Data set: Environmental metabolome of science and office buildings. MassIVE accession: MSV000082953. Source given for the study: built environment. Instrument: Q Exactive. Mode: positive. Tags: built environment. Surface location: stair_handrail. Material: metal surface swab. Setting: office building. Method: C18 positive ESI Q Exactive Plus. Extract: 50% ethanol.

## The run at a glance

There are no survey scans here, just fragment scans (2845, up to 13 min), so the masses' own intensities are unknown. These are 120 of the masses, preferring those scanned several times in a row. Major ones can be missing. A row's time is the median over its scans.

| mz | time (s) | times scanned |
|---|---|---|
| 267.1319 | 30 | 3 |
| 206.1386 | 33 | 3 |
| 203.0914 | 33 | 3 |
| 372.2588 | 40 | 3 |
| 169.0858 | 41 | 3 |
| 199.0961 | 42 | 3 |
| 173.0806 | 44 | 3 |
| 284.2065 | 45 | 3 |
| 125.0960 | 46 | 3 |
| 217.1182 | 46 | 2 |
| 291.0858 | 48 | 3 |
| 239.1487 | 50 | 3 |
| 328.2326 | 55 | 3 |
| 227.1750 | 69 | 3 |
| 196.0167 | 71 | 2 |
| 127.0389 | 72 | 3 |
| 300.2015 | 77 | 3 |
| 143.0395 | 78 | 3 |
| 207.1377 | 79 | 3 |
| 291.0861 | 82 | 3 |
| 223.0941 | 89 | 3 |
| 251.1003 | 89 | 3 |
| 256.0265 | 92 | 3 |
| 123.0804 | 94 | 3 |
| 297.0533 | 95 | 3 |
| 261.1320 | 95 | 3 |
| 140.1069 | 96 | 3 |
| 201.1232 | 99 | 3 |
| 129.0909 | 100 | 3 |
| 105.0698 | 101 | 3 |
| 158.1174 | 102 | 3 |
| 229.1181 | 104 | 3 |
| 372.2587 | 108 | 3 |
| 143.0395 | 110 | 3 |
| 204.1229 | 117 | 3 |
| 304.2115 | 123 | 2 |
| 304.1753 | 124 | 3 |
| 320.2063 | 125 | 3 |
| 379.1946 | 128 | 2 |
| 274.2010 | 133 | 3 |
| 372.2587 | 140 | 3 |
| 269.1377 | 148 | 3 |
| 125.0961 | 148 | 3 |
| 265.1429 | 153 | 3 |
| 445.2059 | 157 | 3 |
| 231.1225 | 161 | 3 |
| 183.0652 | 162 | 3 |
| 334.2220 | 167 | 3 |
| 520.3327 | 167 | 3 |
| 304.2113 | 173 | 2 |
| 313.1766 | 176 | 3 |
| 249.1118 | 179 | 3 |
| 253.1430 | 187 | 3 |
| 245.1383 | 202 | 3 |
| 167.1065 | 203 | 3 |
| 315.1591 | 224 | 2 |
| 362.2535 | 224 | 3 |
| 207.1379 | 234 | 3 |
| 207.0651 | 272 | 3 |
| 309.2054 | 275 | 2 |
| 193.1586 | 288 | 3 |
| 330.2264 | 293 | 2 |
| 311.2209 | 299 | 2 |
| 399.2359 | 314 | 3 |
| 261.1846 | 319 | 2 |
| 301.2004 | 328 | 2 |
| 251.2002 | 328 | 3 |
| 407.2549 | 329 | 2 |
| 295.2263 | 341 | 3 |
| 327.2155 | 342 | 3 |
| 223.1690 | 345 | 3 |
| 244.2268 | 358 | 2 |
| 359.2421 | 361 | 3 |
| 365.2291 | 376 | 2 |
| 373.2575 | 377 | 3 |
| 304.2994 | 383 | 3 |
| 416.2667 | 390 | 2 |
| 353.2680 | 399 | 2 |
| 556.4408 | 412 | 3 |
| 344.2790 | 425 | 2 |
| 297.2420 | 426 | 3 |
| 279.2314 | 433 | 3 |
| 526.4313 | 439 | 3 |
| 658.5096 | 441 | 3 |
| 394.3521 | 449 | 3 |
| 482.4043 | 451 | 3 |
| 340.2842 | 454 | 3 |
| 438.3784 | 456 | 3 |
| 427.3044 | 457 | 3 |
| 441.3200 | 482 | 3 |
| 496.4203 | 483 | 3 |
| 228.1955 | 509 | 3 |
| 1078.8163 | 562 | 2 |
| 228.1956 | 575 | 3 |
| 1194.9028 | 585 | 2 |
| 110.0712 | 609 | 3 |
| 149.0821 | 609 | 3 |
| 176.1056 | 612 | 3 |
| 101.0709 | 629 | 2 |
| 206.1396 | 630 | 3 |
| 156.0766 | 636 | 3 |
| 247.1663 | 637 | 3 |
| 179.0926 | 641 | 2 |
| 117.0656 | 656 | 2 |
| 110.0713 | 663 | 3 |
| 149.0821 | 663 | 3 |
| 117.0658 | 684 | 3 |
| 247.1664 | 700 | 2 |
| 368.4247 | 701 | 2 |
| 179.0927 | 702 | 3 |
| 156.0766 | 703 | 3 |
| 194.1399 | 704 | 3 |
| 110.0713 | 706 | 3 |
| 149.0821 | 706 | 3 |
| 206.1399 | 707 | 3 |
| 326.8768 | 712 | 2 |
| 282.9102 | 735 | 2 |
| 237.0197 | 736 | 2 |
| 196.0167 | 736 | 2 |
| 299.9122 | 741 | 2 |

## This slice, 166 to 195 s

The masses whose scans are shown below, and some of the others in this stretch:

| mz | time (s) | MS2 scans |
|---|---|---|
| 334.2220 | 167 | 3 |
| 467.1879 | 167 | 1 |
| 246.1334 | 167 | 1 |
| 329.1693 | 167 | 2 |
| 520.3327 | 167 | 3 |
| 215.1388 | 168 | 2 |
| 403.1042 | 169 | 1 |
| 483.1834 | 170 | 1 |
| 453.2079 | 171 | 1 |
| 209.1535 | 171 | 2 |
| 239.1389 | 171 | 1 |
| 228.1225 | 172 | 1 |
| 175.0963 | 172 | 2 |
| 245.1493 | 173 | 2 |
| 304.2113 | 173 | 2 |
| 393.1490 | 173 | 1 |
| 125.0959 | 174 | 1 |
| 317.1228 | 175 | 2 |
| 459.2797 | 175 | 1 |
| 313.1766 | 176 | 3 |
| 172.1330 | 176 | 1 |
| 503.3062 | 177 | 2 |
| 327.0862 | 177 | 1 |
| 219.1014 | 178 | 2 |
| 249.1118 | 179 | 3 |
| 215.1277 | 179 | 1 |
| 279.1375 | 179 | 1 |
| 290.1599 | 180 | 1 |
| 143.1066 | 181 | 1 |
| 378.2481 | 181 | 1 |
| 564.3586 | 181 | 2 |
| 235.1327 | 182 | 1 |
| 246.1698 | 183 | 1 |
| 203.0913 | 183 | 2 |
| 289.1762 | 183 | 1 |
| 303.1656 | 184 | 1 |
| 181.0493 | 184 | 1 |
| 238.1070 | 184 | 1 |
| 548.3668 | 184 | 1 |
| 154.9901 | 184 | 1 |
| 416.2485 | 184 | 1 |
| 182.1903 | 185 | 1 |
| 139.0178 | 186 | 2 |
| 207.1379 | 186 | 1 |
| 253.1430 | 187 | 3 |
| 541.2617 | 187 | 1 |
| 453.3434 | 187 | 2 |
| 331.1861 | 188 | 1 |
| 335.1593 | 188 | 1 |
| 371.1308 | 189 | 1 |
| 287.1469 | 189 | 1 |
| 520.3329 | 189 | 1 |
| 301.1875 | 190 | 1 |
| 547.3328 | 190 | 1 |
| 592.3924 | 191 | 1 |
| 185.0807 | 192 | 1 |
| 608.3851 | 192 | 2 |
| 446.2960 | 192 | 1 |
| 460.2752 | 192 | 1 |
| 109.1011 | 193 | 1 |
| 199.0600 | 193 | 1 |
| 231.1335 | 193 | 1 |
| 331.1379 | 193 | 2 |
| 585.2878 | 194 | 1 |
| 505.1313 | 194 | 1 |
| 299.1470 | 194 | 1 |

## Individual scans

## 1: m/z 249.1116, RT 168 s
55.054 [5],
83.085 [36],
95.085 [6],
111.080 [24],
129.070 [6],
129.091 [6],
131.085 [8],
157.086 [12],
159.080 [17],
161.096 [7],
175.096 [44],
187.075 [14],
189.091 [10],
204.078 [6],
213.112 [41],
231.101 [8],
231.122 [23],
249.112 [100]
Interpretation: Ion formula C14H17O4+; adduct and structure open.
Annotated peaks: 55.054 = C4H7+; 83.085 = C6H11+; 95.085 = C7H11+; 111.080 = C7H11O+; 129.070 = C10H9+; 129.091 = C7H13O2+; 131.085 = C10H11+; 157.086 = C8H13O3+ (loss of C6H4O); 159.080 = C11H11O+ (loss of C3H6O3); 161.096 = C11H13O+ (loss of C3H4O3); 187.075 = C12H11O2+ (loss of C2H6O2); 189.091 = C12H13O2+ (loss of C2H4O2); 204.078 = C12H12O3+•; 231.101 = C14H15O3+ (loss of H2O); 249.112 = C14H17O4+ (precursor)

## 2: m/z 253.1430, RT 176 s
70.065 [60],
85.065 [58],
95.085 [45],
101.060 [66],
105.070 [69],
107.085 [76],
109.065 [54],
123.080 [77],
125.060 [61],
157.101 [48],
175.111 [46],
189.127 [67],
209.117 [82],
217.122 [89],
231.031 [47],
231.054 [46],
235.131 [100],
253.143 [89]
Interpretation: Neutral losses: H2O to 235.131, 2 H2O to 217.122, CH2O2 + H2O to 189.127, C6H10O4 to 107.085. Low-mass fragments fit 125.060 C7H9O2+, 123.080 C8H11O+, 109.065 C7H9O+, 107.085 C8H11+, 105.070 C8H9+, 101.060 C5H9O2+, 95.085 C7H11+, 85.065 C5H9O+, 70.065 C4H8N+. Possible markers: 70.065 (proline immonium).

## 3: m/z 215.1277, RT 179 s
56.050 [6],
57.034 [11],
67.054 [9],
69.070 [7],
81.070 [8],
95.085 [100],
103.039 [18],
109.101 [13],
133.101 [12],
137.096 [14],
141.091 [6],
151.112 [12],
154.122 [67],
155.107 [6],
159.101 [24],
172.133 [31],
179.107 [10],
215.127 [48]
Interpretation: Ion formula probably C11H19O4+.
Annotated peaks: 57.034 = C3H5O+; 67.054 = C5H7+; 69.070 = C5H9+; 81.070 = C6H9+; 95.085 = C7H11+; 103.039 = C4H7O3+; 109.101 = C8H13+; 133.101 = C10H13+; 137.096 = C9H13O+ (loss of C2H6O3); 141.091 = C8H13O2+ (loss of C3H6O2); 151.112 = C10H15O+ (loss of CH2O2 + H2O); 155.107 = C9H15O2+ (loss of C2H4O2); 159.101 = C8H15O3+ (loss of C3H4O); 179.107 = C11H15O2+ (loss of 2 H2O); 215.127 = C11H19O4+ (precursor)

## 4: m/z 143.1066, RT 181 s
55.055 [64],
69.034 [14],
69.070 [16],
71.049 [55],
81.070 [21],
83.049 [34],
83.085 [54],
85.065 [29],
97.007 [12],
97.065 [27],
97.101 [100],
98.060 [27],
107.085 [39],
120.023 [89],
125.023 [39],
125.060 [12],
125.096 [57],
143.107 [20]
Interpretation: Likely formula C8H14O2 ([M+H]+, ion C8H15O2+).
Candidates for C8H14O2 [M+H]+, with the chance of each: CCCC1CCCC(=O)O1 6%; gamma-Octanolactone, CCCCC1CCC(=O)O1 4%; other 90%
Annotated peaks: 55.055 = C4H7+ (loss of C4H8O2); 69.034 = C4H5O+ (loss of C4H10O); 69.070 = C5H9+ (loss of C3H6O2); 71.049 = C4H7O+ (loss of C4H8O); 81.070 = C6H9+ (loss of C2H6O2); 83.049 = C5H7O+ (loss of C3H8O); 83.085 = C6H11+ (loss of C2H4O2); 85.065 = C5H9O+ (loss of C3H6O); 97.065 = C6H9O+ (loss of C2H6O); 97.101 = C7H13+ (loss of CH2O2); 107.085 = C8H11+ (loss of 2 H2O); 125.096 = C8H13O+ (loss of H2O); 143.107 = C8H15O2+ (precursor)

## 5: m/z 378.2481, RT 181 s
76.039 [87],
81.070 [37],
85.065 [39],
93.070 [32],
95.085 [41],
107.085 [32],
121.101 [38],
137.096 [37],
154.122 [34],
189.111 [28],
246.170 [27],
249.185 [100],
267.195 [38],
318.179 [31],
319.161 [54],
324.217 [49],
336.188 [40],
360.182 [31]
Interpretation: Likely formula C18H35NO7 ([M+H]+, ion C18H36NO7+). A better scan would help confirm this.
Annotated peaks: 76.039 = C2H6NO2+; 81.070 = C6H9+; 85.065 = C5H9O+; 93.070 = C7H9+; 95.085 = C7H11+; 107.085 = C8H11+; 121.101 = C9H13+; 137.096 = C9H13O+; 154.122 = C9H16NO+; 189.111 = C9H17O4+; 246.170 = C12H24NO4+; 249.185 = C16H25O2+; 267.195 = C16H27O3+; 324.217 = C18H30NO4+ (loss of 3 H2O)

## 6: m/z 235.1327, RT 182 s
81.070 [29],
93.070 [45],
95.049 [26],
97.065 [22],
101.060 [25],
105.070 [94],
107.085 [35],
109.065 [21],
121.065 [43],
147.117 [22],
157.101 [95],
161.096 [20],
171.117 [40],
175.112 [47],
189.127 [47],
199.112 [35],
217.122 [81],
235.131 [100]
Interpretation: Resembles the [M+H]+ spectrum of parthenolide (C=C1C(=O)OC2C1CCC(C)=CCCC1(C)OC21, m/z 249.1485); the precursor differs by -CH2. (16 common, 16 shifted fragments) So [M+H]+ of C14H18O3. The scaffold is a hypothesis.
Annotated peaks: 81.070 = C6H9+; 93.070 = C7H9+; 95.049 = C6H7O+; 105.070 = C8H9+; 107.085 = C8H11+; 109.065 = C7H9O+; 121.065 = C8H9O+; 147.117 = C11H15+ (loss of C3H4O3); 157.101 = C12H13+ (loss of C2H6O3); 161.096 = C11H13O+ (loss of C3H6O2); 171.117 = C13H15+ (loss of CH2O2 + H2O); 175.112 = C12H15O+ (loss of C2H4O2); 189.127 = C13H17O+ (loss of CH2O2); 199.112 = C14H15O+ (loss of 2 H2O); 217.122 = C14H17O2+ (loss of H2O); 235.131 = C14H19O3+ (precursor)

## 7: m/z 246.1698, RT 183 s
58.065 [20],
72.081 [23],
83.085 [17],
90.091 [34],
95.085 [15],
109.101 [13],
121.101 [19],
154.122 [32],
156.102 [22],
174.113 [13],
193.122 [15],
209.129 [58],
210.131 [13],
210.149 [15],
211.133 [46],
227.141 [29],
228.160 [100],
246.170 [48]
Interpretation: Ion formula probably C12H24NO4+.
Annotated peaks: 58.065 = C3H8N+; 72.081 = C4H10N+; 83.085 = C6H11+; 90.091 = C4H12NO+; 95.085 = C7H11+; 109.101 = C8H13+; 121.101 = C9H13+; 154.122 = C9H16NO+ (loss of C3H8O3); 156.102 = C8H14NO2+ (loss of C4H10O2); 174.113 = C8H16NO3+ (loss of C4H8O); 193.122 = C12H17O2+ (loss of 2 H2O + NH3); 210.149 = C12H20NO2+ (loss of 2 H2O); 211.133 = C12H19O3+ (loss of H2O + NH3); 228.160 = C12H22NO3+ (loss of H2O); 246.170 = C12H24NO4+ (precursor)

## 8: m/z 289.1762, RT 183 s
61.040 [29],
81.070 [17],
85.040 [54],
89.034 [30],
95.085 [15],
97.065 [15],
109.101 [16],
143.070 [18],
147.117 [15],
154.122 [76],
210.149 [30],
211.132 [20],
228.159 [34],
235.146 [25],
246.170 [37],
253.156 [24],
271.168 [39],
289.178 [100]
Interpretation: Neutral losses: HNCO to 246.170, 3 H2O to 235.146. Low-mass fragments fit 154.122 C9H16NO+, 147.117 C11H15+, 143.070 C7H11O3+, 109.101 C8H13+, 97.065 C6H9O+, 95.085 C7H11+, 85.040 C3H5N2O+, 81.070 C6H9+.

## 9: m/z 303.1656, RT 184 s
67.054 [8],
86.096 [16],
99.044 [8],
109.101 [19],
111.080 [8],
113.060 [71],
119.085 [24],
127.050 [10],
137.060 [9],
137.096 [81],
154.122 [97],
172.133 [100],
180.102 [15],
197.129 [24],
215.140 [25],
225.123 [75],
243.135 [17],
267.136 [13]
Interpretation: Low-mass fragments fit 172.133 C9H18NO2+, 127.050 C5H7N2O2+, 99.044 C5H7O2+, 86.096 C5H12N+, 67.054 C5H7+. Possible markers: 86.096 (leucine or isoleucine immonium). Candidate ion formulas, none certain: C12H23N4O5+, score 0.42.

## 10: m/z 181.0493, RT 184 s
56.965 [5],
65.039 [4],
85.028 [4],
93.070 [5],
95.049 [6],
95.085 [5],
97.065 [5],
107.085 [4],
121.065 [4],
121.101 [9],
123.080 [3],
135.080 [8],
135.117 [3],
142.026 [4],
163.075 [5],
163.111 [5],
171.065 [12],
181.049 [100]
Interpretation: Ion formula C9H9O4+; adduct and structure open. A better scan would help confirm this.

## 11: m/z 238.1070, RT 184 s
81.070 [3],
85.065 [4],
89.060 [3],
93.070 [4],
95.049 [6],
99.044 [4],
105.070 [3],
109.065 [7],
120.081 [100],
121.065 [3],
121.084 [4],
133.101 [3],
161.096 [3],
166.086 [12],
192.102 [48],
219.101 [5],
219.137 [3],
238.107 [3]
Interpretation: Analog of Phe-C4:0 (CCCC(=O)NC(Cc1ccccc1)C(=O)O); mass difference +1.9793, +O -CH2. 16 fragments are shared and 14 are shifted. Ion C12H16NO4+, neutral C12H15NO4. The scaffold is a hypothesis.
Annotated peaks: 81.070 = C6H9+; 85.065 = C5H9O+; 93.070 = C7H9+; 95.049 = C6H7O+; 99.044 = C5H7O2+; 105.070 = C8H9+; 109.065 = C7H9O+; 120.081 = C8H10N+; 121.065 = C8H9O+; 133.101 = C10H13+; 161.096 = C11H13O+ (loss of CH3NO3); 166.086 = C9H12NO2+ (loss of C3H4O2); 192.102 = C11H14NO2+ (loss of CH2O2); 238.107 = C12H16NO4+ (precursor)

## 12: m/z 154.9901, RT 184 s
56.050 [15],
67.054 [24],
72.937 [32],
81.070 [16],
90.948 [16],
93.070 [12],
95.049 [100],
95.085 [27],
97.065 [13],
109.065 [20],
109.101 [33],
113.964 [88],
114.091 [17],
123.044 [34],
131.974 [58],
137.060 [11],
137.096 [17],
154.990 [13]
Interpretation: Likely iron adduct ion: FeC4H7N2O+. A better scan would help confirm this.

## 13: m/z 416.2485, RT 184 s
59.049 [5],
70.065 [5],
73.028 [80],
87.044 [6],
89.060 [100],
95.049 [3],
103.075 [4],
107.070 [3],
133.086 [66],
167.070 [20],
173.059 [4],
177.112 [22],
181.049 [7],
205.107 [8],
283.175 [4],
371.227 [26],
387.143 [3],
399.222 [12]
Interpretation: Likely formula C17H34O10 ([M+NH4]+, ion C17H38NO10+). Class: Carboxylic acids and derivatives.
Candidates for C17H34O10 [M+NH4]+, with the chance of each: O=COCCOCCOCCOCCOCCOCCOCCOCCO (in silico) 21%; other 79%
Annotated peaks: 59.049 = C3H7O+; 73.028 = C3H5O2+; 87.044 = C4H7O2+; 89.060 = C4H9O2+; 133.086 = C6H13O3+; 167.070 = C9H11O3+; 177.112 = C8H17O4+; 181.049 = C9H9O4+; 205.107 = C9H17O5+; 283.175 = C12H27O7+; 371.227 = C16H35O9+ (loss of CH3NO); 399.222 = C17H35O10+ (loss of NH3)

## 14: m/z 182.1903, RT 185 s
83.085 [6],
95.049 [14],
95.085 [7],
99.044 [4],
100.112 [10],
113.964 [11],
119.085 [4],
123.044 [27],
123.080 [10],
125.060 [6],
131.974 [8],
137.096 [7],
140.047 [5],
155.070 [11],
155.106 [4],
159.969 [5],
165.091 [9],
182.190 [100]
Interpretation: Ion formula probably C12H24N+.

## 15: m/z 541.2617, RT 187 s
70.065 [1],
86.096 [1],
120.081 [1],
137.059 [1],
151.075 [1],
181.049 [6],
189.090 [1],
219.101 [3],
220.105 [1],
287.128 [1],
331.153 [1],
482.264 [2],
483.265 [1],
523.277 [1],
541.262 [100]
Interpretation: Low-mass fragments fit 120.081 C8H10N+, 86.096 C5H12N+, 70.065 C4H8N+. Possible markers: 70.065 (proline immonium).

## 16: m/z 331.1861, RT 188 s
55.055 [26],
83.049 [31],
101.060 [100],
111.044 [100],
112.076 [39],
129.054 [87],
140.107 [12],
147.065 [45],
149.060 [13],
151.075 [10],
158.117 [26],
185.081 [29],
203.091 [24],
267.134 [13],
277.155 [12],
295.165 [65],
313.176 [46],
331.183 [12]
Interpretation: Ion formula C15H27N2O6+; adduct and structure open.
Annotated peaks: 55.055 = C4H7+; 83.049 = C5H7O+; 101.060 = C5H9O2+; 111.044 = C6H7O2+; 112.076 = C6H10NO+; 129.054 = C6H9O3+; 140.107 = C8H14NO+; 147.065 = C6H11O4+; 149.060 = C9H9O2+; 151.075 = C9H11O2+; 158.117 = C8H16NO2+; 185.081 = C9H13O4+; 203.091 = C9H15O5+; 267.134 = C13H19N2O4+; 277.155 = C15H21N2O3+ (loss of 3 H2O); 295.165 = C15H23N2O4+ (loss of 2 H2O); 313.176 = C15H25N2O5+ (loss of H2O); 331.183 = C15H27N2O6+ (precursor)

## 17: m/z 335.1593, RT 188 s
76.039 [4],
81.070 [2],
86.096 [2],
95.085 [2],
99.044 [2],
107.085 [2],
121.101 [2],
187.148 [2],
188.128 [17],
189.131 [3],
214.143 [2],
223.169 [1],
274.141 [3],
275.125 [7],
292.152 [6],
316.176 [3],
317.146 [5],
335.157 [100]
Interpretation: Low-mass fragments fit 121.101 C9H13+, 107.085 C8H11+, 99.044 C5H7O2+, 95.085 C7H11+, 86.096 C5H12N+, 81.070 C6H9+, 76.039 C2H6NO2+.

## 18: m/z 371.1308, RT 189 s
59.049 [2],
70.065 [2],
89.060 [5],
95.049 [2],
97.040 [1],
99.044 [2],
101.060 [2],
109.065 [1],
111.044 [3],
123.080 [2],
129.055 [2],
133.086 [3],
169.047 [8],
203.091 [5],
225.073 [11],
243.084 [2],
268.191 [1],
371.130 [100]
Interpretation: Neutral losses: C6H10O4 to 225.073. Low-mass fragments fit 133.086 C6H13O3+, 129.055 C6H9O3+, 123.080 C8H11O+, 111.044 C6H7O2+, 109.065 C7H9O+, 101.060 C5H9O2+, 99.044 C5H7O2+, 97.040 C4H5N2O+, 95.049 C6H7O+, 89.060 C4H9O2+, 70.065 C4H8N+, 59.049 C3H7O+. Possible markers: 133.086 (polyethylene glycol unit), 89.060 (polyethylene glycol unit). Candidate ion formulas, none certain: C13H19N6O7+, score 0.16.

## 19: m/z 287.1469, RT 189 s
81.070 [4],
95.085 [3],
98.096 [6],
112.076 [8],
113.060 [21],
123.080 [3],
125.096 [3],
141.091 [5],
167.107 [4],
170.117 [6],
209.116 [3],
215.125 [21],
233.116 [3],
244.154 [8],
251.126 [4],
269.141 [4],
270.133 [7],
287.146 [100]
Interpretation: Neutral losses: 2 H2O to 251.126, 3 H2O to 233.116. Low-mass fragments fit 170.117 C9H16NO2+, 125.096 C8H13O+, 123.080 C8H11O+, 113.060 C6H9O2+, 112.076 C6H10NO+, 98.096 C6H12N+, 95.085 C7H11+, 81.070 C6H9+.

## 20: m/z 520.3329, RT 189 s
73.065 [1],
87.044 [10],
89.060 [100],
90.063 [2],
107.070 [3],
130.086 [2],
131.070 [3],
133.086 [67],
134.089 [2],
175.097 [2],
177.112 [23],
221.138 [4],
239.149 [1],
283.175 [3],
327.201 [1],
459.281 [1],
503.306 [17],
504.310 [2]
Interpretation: Neutral formula C22H46O12 ([M+NH4]+); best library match undecaethylene glycol, SMILES OCCOCCOCCOCCOCCOCCOCCOCCOCCOCCOCCO.
Annotated peaks: 73.065 = C4H9O+; 87.044 = C4H7O2+; 89.060 = C4H9O2+; 131.070 = C6H11O3+; 133.086 = C6H13O3+; 175.097 = C8H15O4+; 177.112 = C8H17O4+; 221.138 = C10H21O5+; 503.306 = C22H47O12+ (loss of NH3)

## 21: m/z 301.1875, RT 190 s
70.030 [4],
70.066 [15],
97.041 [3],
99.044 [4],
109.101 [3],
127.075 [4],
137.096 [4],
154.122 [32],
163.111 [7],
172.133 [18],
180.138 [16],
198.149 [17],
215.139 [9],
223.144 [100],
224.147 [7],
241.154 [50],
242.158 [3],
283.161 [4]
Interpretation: Low-mass fragments fit 172.133 C9H18NO2+, 163.111 C11H15O+, 154.122 C9H16NO+.

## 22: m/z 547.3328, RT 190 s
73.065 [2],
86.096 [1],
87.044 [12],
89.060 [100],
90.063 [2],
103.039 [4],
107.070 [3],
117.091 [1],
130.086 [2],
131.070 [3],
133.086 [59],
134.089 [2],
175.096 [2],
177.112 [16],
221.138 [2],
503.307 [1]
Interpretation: [M+H]+ of C24H50O13, probably dodecaethylene glycol, OCCOCCOCCOCCOCCOCCOCCOCCOCCOCCOCCOCCO. Class: Organooxygen compounds.
Candidates for C24H50O13 [M+H]+, with the chance of each: dodecaethylene glycol, OCCOCCOCCOCCOCCOCCOCCOCCOCCOCCOCCOCCO 84%; other 16%
Annotated peaks: 87.044 = C4H7O2+; 89.060 = C4H9O2+; 133.086 = C6H13O3+; 177.112 = C8H17O4+

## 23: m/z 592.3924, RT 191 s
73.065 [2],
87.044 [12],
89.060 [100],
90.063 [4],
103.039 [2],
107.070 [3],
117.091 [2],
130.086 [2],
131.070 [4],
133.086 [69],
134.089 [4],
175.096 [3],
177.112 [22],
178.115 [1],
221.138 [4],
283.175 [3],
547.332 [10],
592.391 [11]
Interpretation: Likely formula C26H54O13 ([M+NH4]+, ion C26H58NO13+). Class: Organooxygen compounds.
Candidates for C26H54O13 [M+NH4]+, with the chance of each: CCOCCOCCOCCOCCOCCOCCOCCOCCOCCOCCOCCOCCO 43%; OCCOCCOCCOCCOCCOCCCCOCCOCCOCCOCCOCCOCCO 5%; other 52%
Annotated peaks: 87.044 = C4H7O2+; 89.060 = C4H9O2+; 133.086 = C6H13O3+; 177.112 = C8H17O4+; 547.332 = C24H51O13+ (loss of C2H7N); 592.391 = C26H58NO13+ (precursor)

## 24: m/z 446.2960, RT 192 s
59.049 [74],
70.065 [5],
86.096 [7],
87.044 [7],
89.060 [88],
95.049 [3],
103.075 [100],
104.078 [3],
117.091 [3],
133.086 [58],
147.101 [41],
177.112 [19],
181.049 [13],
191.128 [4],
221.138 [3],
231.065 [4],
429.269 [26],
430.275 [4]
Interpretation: [M+NH4]+ of C19H40O10, probably nonaethylene glycol monomethyl ether, COCCOCCOCCOCCOCCOCCOCCOCCOCCO. Class: Organooxygen compounds.
Candidates for C19H40O10 [M+NH4]+, with the chance of each: nonaethylene glycol monomethyl ether, COCCOCCOCCOCCOCCOCCOCCOCCOCCO 74%; other 26%
Annotated peaks: 59.049 = C3H7O+; 87.044 = C4H7O2+; 89.060 = C4H9O2+; 103.075 = C5H11O2+; 133.086 = C6H13O3+; 147.101 = C7H15O3+; 177.112 = C8H17O4+; 181.049 = C9H9O4+; 191.128 = C9H19O4+; 429.269 = C19H41O10+ (loss of NH3)

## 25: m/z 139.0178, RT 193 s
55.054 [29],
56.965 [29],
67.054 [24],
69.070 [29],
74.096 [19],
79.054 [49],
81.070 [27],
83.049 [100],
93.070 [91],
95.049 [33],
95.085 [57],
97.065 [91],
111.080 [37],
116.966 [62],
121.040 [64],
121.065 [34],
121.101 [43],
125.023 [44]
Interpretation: Low-mass fragments fit 55.054 C4H7+.

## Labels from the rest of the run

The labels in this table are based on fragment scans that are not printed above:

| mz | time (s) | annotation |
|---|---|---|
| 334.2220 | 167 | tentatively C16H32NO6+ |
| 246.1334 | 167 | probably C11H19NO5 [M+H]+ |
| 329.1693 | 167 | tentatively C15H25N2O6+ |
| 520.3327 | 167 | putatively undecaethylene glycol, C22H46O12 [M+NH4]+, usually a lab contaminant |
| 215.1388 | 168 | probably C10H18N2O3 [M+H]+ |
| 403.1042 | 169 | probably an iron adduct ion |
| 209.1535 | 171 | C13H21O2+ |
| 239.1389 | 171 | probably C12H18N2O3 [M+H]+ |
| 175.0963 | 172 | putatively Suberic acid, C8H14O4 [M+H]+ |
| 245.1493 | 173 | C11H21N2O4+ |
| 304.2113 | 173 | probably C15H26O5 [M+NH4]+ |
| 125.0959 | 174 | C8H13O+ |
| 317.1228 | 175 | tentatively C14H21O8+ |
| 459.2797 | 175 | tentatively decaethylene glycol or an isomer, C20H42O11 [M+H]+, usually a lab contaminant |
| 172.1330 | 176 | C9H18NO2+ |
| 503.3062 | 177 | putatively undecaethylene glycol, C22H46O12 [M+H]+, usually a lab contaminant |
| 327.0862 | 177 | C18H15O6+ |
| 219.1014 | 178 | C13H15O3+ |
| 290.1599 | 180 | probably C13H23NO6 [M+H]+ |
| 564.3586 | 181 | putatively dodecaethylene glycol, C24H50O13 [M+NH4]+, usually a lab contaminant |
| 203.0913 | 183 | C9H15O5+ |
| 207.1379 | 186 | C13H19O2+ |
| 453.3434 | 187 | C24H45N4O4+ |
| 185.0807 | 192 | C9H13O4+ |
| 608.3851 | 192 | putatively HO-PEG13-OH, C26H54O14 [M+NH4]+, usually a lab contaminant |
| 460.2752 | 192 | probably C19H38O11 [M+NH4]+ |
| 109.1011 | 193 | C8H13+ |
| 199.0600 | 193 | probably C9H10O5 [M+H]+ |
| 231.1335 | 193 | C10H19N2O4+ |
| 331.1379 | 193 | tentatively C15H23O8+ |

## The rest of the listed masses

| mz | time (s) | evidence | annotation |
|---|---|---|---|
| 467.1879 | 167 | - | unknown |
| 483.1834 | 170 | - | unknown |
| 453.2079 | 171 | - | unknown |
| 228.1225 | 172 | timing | probably [M+H-H2O]+ of the molecule that gives 246.1334 (C11H19NO5) |
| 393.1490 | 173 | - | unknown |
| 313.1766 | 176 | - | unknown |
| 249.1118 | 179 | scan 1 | C14H17O4+ |
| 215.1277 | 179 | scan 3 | tentatively C11H19O4+ |
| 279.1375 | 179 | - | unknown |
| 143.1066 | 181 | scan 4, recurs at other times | probably C8H14O2 [M+H]+ (perhaps background, or a peak's tail) |
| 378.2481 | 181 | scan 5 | probably C18H35NO7 [M+H]+ |
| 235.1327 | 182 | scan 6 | probably C14H18O3 [M+H]+ |
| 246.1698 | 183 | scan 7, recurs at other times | tentatively C12H24NO4+ (perhaps background, or a peak's tail) |
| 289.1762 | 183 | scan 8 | unknown |
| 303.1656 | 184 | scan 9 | unknown |
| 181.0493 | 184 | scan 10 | probably C9H9O4+ |
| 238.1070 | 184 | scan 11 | C12H16NO4+ |
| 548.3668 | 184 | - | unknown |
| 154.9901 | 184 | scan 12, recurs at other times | probably an iron adduct ion (perhaps background, or a peak's tail) |
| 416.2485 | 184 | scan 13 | probably C17H34O10 [M+NH4]+ |
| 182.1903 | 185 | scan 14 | tentatively C12H24N+ |
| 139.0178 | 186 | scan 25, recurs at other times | unknown (perhaps background, or a peak's tail) |
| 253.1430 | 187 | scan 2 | unknown |
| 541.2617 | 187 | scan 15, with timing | probably [M+K]+ of the molecule that gives 520.3329 (putatively undecaethylene glycol), usually a lab contaminant |
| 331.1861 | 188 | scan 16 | C15H27N2O6+ |
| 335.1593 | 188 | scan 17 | unknown |
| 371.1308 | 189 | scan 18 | unknown |
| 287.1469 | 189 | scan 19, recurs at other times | unknown (perhaps background, or a peak's tail) |
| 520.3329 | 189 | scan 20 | putatively undecaethylene glycol, C22H46O12 [M+NH4]+, usually a lab contaminant |
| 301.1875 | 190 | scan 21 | unknown |
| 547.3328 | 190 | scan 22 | likely dodecaethylene glycol, C24H50O13 [M+H]+, usually a lab contaminant |
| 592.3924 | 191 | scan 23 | probably C26H54O13 [M+NH4]+ |
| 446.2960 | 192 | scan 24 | likely nonaethylene glycol monomethyl ether, C19H40O10 [M+NH4]+, usually a lab contaminant |
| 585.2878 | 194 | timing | probably [M+K]+ of the molecule that gives 547.3328 (likely dodecaethylene glycol), usually a lab contaminant |
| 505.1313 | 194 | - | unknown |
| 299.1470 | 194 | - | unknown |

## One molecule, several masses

- At 167 s, 2 masses probably come from one molecule, C11H19NO5: 246.1334 [M+H]+ and 228.1225 [M+H-H2O]+.
- At 189 s, 2 masses probably come from one molecule, putatively undecaethylene glycol (C22H46O12), usually a lab contaminant: 520.3329 [M+NH4]+ and 541.2617 [M+K]+.
- At 190 s, 2 masses probably come from one molecule, likely dodecaethylene glycol (C24H50O13), usually a lab contaminant: 547.3328 [M+H]+ and 585.2878 [M+K]+.